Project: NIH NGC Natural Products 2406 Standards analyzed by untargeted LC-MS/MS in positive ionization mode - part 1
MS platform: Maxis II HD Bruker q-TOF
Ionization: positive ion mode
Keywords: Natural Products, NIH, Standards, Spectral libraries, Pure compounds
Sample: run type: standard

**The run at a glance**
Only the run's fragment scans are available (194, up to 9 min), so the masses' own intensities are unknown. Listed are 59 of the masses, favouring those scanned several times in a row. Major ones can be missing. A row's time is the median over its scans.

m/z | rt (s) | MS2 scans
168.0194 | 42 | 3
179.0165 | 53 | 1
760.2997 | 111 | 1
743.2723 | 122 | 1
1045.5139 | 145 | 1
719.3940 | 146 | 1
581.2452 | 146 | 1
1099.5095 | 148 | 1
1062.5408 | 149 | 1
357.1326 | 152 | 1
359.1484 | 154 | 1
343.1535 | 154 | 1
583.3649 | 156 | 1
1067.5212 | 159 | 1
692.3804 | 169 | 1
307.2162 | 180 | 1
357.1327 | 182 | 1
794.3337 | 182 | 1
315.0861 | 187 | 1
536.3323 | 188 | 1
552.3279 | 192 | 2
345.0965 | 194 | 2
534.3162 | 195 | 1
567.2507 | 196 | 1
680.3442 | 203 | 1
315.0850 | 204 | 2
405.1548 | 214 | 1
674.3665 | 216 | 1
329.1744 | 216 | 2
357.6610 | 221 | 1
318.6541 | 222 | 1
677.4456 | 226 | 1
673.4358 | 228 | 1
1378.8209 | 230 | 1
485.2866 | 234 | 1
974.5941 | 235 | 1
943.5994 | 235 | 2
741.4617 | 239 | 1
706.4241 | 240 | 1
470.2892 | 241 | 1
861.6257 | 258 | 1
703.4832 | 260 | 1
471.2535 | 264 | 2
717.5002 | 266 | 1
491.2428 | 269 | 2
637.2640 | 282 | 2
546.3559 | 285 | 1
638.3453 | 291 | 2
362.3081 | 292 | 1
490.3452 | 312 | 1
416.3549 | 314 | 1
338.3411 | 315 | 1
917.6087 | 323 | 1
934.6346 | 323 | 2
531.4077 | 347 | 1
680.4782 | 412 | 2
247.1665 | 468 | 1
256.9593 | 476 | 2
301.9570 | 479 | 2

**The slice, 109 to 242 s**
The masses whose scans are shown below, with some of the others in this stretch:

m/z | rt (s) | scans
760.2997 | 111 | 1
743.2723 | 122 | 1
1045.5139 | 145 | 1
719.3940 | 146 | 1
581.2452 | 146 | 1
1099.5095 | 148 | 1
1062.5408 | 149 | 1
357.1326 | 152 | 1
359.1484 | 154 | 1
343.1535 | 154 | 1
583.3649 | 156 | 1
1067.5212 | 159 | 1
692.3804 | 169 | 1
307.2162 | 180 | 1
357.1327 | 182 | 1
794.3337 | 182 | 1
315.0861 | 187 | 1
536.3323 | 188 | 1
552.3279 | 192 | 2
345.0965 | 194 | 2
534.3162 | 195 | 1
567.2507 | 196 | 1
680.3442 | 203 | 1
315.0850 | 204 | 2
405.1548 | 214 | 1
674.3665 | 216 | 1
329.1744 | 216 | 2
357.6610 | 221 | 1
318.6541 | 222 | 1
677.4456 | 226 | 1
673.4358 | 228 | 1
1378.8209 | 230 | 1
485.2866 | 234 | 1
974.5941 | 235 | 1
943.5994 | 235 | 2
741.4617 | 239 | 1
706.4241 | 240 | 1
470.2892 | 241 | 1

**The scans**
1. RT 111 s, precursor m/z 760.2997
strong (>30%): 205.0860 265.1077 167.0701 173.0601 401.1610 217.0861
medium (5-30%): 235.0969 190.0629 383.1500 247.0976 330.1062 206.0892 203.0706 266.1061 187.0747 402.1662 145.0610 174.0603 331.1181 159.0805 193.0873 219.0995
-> Composition C34H50NO18+; not identified further. Confidence 1.00. Class: Lignan glycosides.
Peak assignments: 401.1610: C25H23NO4+•; 383.1500: C25H21NO3+•; 331.1181: C18H19O6+; 235.0969: C13H15O4+; 217.0861: C13H13O3+; 205.0860: C12H13O3+; 203.0706: C12H11O3+; 190.0629: C11H10O3+•; 187.0747: C12H11O2+; 173.0601: C11H9O2+; 167.0701: C9H11O3+; 159.0805: C11H11O+

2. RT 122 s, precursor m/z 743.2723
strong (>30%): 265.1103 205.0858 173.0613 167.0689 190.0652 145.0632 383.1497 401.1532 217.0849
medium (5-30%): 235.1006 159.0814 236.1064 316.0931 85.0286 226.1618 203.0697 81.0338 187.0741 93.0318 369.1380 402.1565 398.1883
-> Putatively Eleutheroside E (C34H46O18, [M+H]+): COc1cc(C2OCC3C(c4cc(OC)c(OC5OC(CO)C(O)C(O)C5O)c(OC)c4)OCC23)cc(OC)c1OC1OC(CO)C(O)C(O)C1O A positional isomer or stereoisomer could give the same spectrum.
Peak assignments: 401.1532: C29H21O2+; 398.1883: C27H26O3+•; 369.1380: C14H25O11+; 316.0931: C17H16O6+•; 217.0849: C13H13O3+; 205.0858: C12H13O3+; 203.0697: C12H11O3+; 187.0741: C12H11O2+; 167.0689: C9H11O3+; 85.0286: C4H5O2+; 81.0338: C5H5O+

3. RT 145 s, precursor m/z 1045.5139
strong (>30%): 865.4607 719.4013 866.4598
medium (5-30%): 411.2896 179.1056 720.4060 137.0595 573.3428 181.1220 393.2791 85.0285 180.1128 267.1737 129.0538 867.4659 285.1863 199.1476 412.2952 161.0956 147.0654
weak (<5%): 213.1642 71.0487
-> Best ion formula, uncertain: C51H81O22+. This ion alone may not settle the call. Confidence 0.64.
Peak assignments: 865.4607: C38H73O21+ (loss of C13H8O); 719.4013: C39H59O12+; 411.2896: C27H39O3+; 393.2791: C27H37O2+; 267.1737: C19H23O+; 213.1642: C16H21+; 199.1476: C15H19+; 181.1220: C11H17O2+; 179.1056: C11H15O2+; 161.0956: C11H13O+; 147.0654: C6H11O4+; 137.0595: C8H9O2+; 129.0538: C6H9O3+; 85.0285: C4H5O2+

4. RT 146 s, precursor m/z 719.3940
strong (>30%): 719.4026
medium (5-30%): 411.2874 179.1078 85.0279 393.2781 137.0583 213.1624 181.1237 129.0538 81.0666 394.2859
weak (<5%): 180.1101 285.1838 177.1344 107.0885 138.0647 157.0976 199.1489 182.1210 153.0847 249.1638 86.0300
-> By mass alone: 85.0279 C4H5O2+.

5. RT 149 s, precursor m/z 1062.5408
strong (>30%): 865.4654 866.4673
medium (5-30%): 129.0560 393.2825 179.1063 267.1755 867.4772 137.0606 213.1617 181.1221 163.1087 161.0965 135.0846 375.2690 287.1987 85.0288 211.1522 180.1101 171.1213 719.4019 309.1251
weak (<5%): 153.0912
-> Best ion formula, uncertain: C51H84NO22+. Confidence 0.78.
Peak assignments: 867.4772: C38H75O21+ (loss of C13H9NO); 865.4654: C41H71NO18+•; 719.4019: C32H63O17+; 393.2825: C20H41O7+; 181.1221: C11H17O2+; 179.1063: C11H15O2+; 161.0965: C11H13O+; 153.0912: C9H13O2+; 129.0560: C9H7N+•; 85.0288: C4H5O2+

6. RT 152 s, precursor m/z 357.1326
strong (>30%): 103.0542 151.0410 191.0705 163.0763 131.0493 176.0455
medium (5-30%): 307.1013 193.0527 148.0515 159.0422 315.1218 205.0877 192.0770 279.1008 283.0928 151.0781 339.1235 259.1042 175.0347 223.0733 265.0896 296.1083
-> Neutral losses: H2O to 339.1235. By mass alone: 103.0542 C8H7+.

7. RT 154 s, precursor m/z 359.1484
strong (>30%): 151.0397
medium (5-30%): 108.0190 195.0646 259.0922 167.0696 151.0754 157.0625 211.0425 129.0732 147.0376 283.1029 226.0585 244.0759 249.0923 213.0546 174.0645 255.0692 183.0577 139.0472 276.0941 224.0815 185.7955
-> By mass alone: 151.0754 C9H11O2+, 108.0190 C4H2N3O+.

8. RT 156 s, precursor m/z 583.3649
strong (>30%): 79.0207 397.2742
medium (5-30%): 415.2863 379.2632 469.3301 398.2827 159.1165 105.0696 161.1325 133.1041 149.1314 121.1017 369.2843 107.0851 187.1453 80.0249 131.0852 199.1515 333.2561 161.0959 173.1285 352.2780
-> By mass alone: 173.1285 C8H17N2O2+, 161.1325 C12H17+, 159.1165 C12H15+, 131.0852 C10H11+, 107.0851 C8H11+, 105.0696 C8H9+.

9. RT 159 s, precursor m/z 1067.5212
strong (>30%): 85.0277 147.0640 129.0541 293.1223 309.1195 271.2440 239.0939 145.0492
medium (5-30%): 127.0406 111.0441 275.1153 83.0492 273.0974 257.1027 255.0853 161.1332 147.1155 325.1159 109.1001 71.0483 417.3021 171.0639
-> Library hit: Capsianoside ii; C50H84O25; [M+H-H2O]+; C=CC(C)(CCC=C(C)CCC=C(C)CCC=C(C)COC1OC(C)C(O)C(OC2OC(COC3OC(C)C(O)C(O)C3O)C(O)C(O)C2O)C1O)OC1OC(CO)C(O)C(O)C1OC1OC(CO)C(O)C(O)C1O. A positional isomer or stereoisomer could give the same spectrum. (Lipids and lipid-like molecules / Prenol lipids).
Peak assignments: 293.1223: C12H21O8+; 255.0853: C12H15O6+; 171.0639: C8H11O4+; 147.1155: C11H15+; 147.0640: C6H11O4+; 145.0492: C6H9O4+; 129.0541: C6H9O3+; 111.0441: C6H7O2+; 109.1001: C8H13+; 85.0277: C4H5O2+; 83.0492: C5H7O+; 71.0483: C4H7O+

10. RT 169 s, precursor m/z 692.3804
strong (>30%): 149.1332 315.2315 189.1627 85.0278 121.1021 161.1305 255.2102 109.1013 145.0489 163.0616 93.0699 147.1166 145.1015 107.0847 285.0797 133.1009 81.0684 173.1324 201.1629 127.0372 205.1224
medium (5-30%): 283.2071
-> Best ion formula, uncertain: C33H58NO14+. This scan alone may not settle the call. Confidence 0.80.
Peak assignments: 315.2315: C21H31O2+; 255.2102: C19H27+; 205.1224: C13H17O2+; 201.1629: C15H21+; 189.1627: C14H21+; 173.1324: C13H17+; 163.0616: C9H9NO2+•; 147.1166: C11H15+; 145.1015: C11H13+; 145.0489: C6H9O4+; 133.1009: C10H13+; 109.1013: C8H13+; 107.0847: C8H11+; 93.0699: C7H9+; 85.0278: C4H5O2+
Structure candidates for C33H57NO14 [M+H]+, most likely first: Fumonisin C3, CCCCC(C)C(OC(=O)CC(CC(=O)O)C(=O)O)C(CC(C)CC(O)CCCCCCC(O)CN)OC(=O)CC(CC(=O)O)C(=O)O (0.22); Fumonisin C2, CCCCC(C)C(OC(=O)CC(CC(=O)O)C(=O)O)C(CC(C)CCCCCCC(O)CC(O)CN)OC(=O)CC(CC(=O)O)C(=O)O (0.18); CCCCCCCCC(OC(=O)CC(CC(=O)O)C(=O)O)C(CCCCCCCC(O)CC(O)CN)OC(=O)CC(CC(=O)O)C(=O)O (0.05); none of these (0.55)

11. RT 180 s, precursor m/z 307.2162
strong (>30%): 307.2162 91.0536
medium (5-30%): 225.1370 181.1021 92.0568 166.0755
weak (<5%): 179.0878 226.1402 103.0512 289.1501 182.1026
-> Candidate ion formulas, none certain: C21H27N2+ 0.09. By mass alone: 91.0536 C7H7+.

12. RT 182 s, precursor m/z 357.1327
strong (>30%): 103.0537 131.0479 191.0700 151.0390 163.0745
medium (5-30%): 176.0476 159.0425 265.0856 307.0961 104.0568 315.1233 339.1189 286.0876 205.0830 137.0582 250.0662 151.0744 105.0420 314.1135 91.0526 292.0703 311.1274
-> Best ion formula, uncertain: C20H21O6+. Confidence 0.72.
Peak assignments: 314.1135: C18H18O5+•; 311.1274: C19H19O4+ (loss of CH2O2); 307.0961: C19H15O4+; 265.0856: C17H13O3+ (loss of C3H8O3); 191.0700: C11H11O3+ (loss of C9H10O3); 163.0745: C10H11O2+ (loss of C10H10O4); 151.0744: C9H11O2+; 151.0390: C8H7O3+; 131.0479: C9H7O+; 103.0537: C8H7+
Structure candidates for C20H20O6 [M+H]+, most likely first: COc1cc(C2Oc3c(OC)cc(C=O)cc3C2C)ccc1OC(C)=O (0.35); none of these (0.65)

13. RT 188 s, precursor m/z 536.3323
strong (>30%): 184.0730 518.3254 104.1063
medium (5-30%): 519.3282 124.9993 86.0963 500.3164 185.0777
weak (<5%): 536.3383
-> Ion C26H51NO8P+, likely [M+H]+ of C26H50NO8P; structure open. Confidence 0.81. Class: Glycerophospholipids.
Peak assignments: 536.3383: C26H51NO8P+ (precursor); 184.0730: C5H15NO4P+; 124.9993: C2H6O4P+; 104.1063: C5H14NO+; 86.0963: C5H12N+

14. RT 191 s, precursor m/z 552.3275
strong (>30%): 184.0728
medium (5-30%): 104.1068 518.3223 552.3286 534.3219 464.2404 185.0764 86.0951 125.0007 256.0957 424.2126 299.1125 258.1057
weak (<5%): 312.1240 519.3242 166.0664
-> Tentatively the lipid LPC 18:2;O2 (C26H50NO9P, [M+H]+). Confidence 0.90.
Peak assignments: 552.3286: C26H51NO9P+ (precursor); 464.2404: C21H39NO8P+ (loss of C5H12O); 256.0957: C15H14NO3+; 184.0728: C5H15NO4P+; 104.1068: C5H14NO+

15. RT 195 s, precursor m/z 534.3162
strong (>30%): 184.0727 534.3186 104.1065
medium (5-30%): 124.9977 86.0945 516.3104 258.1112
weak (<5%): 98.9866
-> Appears at about the same time as scan 14, and the two masses fit one molecule, C26H50NO9P, as [M+H]+ there and [M+H-H2O]+ here. Going by this scan only: Likely the lipid PC 18:2 (C26H48NO8P, [M+H]+). Confidence 0.85.
Peak assignments: 534.3186: C26H49NO8P+ (precursor); 258.1112: C15H16NO3+; 184.0727: C5H15NO4P+; 104.1065: C5H14NO+

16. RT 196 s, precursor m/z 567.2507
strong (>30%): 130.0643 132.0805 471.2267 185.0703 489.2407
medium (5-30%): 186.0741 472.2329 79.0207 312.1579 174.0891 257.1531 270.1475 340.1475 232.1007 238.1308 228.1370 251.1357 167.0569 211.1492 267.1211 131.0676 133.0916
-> By mass alone: 132.0805 C9H10N+, 130.0643 C9H8N+.

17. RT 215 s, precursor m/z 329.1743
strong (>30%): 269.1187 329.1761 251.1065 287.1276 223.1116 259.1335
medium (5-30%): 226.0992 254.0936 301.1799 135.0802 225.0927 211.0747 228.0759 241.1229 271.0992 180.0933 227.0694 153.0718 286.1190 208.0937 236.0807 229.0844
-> Neutral losses: CO to 301.1799, C3H6 to 287.1276. By mass alone: 135.0802 C9H11O+.

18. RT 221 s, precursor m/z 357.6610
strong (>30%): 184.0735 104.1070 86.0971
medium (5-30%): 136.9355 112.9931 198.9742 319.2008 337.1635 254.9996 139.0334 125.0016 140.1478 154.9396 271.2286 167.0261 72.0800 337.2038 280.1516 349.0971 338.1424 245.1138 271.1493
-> By mass alone: 104.1070 C5H14NO+, 72.0800 C4H10N+.

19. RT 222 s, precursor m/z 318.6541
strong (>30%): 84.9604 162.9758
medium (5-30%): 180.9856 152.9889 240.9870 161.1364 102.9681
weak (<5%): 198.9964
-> Reads as inorganic or metal-containing ion. Confidence 0.80.

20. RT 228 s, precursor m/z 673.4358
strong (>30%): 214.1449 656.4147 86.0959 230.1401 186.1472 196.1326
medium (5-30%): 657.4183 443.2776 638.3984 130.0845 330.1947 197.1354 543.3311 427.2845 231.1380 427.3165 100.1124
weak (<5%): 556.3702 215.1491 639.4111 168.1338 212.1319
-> Ion C33H61N4O10+, likely [M+NH4]+ of C33H57N3O10; structure open. Confidence 0.97. Class: Peptidomimetics.
Peak assignments: 638.3984: C33H56N3O9+ (loss of H2O + NH3); 427.3165: C23H43N2O5+; 330.1947: C22H24N3+; 231.1380: C15H19O2+; 230.1401: C14H18N2O+•; 196.1326: C11H18NO2+; 100.1124: C6H14N+; 86.0959: C5H12N+
Structure candidates for C33H57N3O10 [M+NH4]+, most likely first: CC(C)C1OC(=O)C(C(C)C)N(C)C(=O)C(C(C)C)OC(=O)C(C(C)C)N(C)C(=O)C(C(C)(C)O)OC(=O)C(C(C)C)N(C)C1=O (in silico) (0.07); CC(C)C1OC(=O)C(C(C)C)N(C)C(=O)C(C(C)C)OC(=O)C(C(C)C)N(C)C(=O)C(C(C)CO)OC(=O)C(C(C)C)N(C)C1=O (in silico) (0.06); CC(C)C1OC(=O)C(C(C)C)N(C)C(=O)C(C(C)C)OC(=O)C(C(C)CO)N(C)C(=O)C(C(C)C)OC(=O)C(C(C)C)N(C)C1=O (in silico) (0.05); none of these (0.82)

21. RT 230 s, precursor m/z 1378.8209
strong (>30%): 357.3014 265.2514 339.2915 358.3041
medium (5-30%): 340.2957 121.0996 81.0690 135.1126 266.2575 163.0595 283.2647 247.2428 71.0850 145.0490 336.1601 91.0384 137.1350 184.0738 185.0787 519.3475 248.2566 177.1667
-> By mass alone: 135.1126 C5H15N2O2+, 91.0384 C3H7O3+, 71.0850 C5H11+.

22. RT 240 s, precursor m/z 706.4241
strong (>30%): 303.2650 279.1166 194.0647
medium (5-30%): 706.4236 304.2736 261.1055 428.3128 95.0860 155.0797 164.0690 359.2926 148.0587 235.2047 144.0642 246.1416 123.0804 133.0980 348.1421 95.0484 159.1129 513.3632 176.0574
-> By mass alone: 159.1129 C7H15N2O2+, 123.0804 C8H11O+.

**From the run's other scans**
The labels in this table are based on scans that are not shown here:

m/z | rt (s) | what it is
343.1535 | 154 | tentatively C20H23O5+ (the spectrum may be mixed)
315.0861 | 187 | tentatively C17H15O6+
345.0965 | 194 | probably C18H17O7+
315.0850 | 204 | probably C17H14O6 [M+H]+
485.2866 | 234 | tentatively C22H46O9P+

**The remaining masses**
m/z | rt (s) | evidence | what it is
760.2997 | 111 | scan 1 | C34H50NO18+
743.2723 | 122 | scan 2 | putatively Eleutheroside E or an isomer, C34H46O18 [M+H]+
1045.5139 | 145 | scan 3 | tentatively C51H81O22+
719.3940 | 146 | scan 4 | unassigned
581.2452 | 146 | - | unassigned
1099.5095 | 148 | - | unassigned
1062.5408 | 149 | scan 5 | tentatively C51H84NO22+
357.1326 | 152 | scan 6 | unassigned
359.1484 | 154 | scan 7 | unassigned
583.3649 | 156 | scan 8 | unassigned
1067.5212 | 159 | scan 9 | putatively Capsianoside ii or an isomer, C50H84O25 [M+H-H2O]+
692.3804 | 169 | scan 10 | tentatively C33H58NO14+
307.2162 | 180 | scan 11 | unassigned
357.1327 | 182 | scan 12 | tentatively C20H21O6+
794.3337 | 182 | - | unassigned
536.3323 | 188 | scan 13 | probably C26H50NO8P [M+H]+
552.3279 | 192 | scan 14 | tentatively LPC 18:2;O2, C26H50NO9P [M+H]+
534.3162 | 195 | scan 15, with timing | likely PC 18:2, C26H48NO8P [M+H]+, though it may just be [M+H-H2O]+ of the molecule that gives 552.3279 (tentatively LPC 18:2;O2)
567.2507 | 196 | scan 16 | unassigned
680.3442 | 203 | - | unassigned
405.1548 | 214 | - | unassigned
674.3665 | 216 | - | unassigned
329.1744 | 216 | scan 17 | unassigned
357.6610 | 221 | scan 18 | unassigned
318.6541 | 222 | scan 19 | probably an inorganic or metal-containing ion
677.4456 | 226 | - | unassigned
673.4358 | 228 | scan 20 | probably C33H57N3O10 [M+NH4]+
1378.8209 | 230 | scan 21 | unassigned
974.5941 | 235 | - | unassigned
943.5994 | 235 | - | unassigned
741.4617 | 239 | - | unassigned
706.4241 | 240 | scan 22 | unassigned
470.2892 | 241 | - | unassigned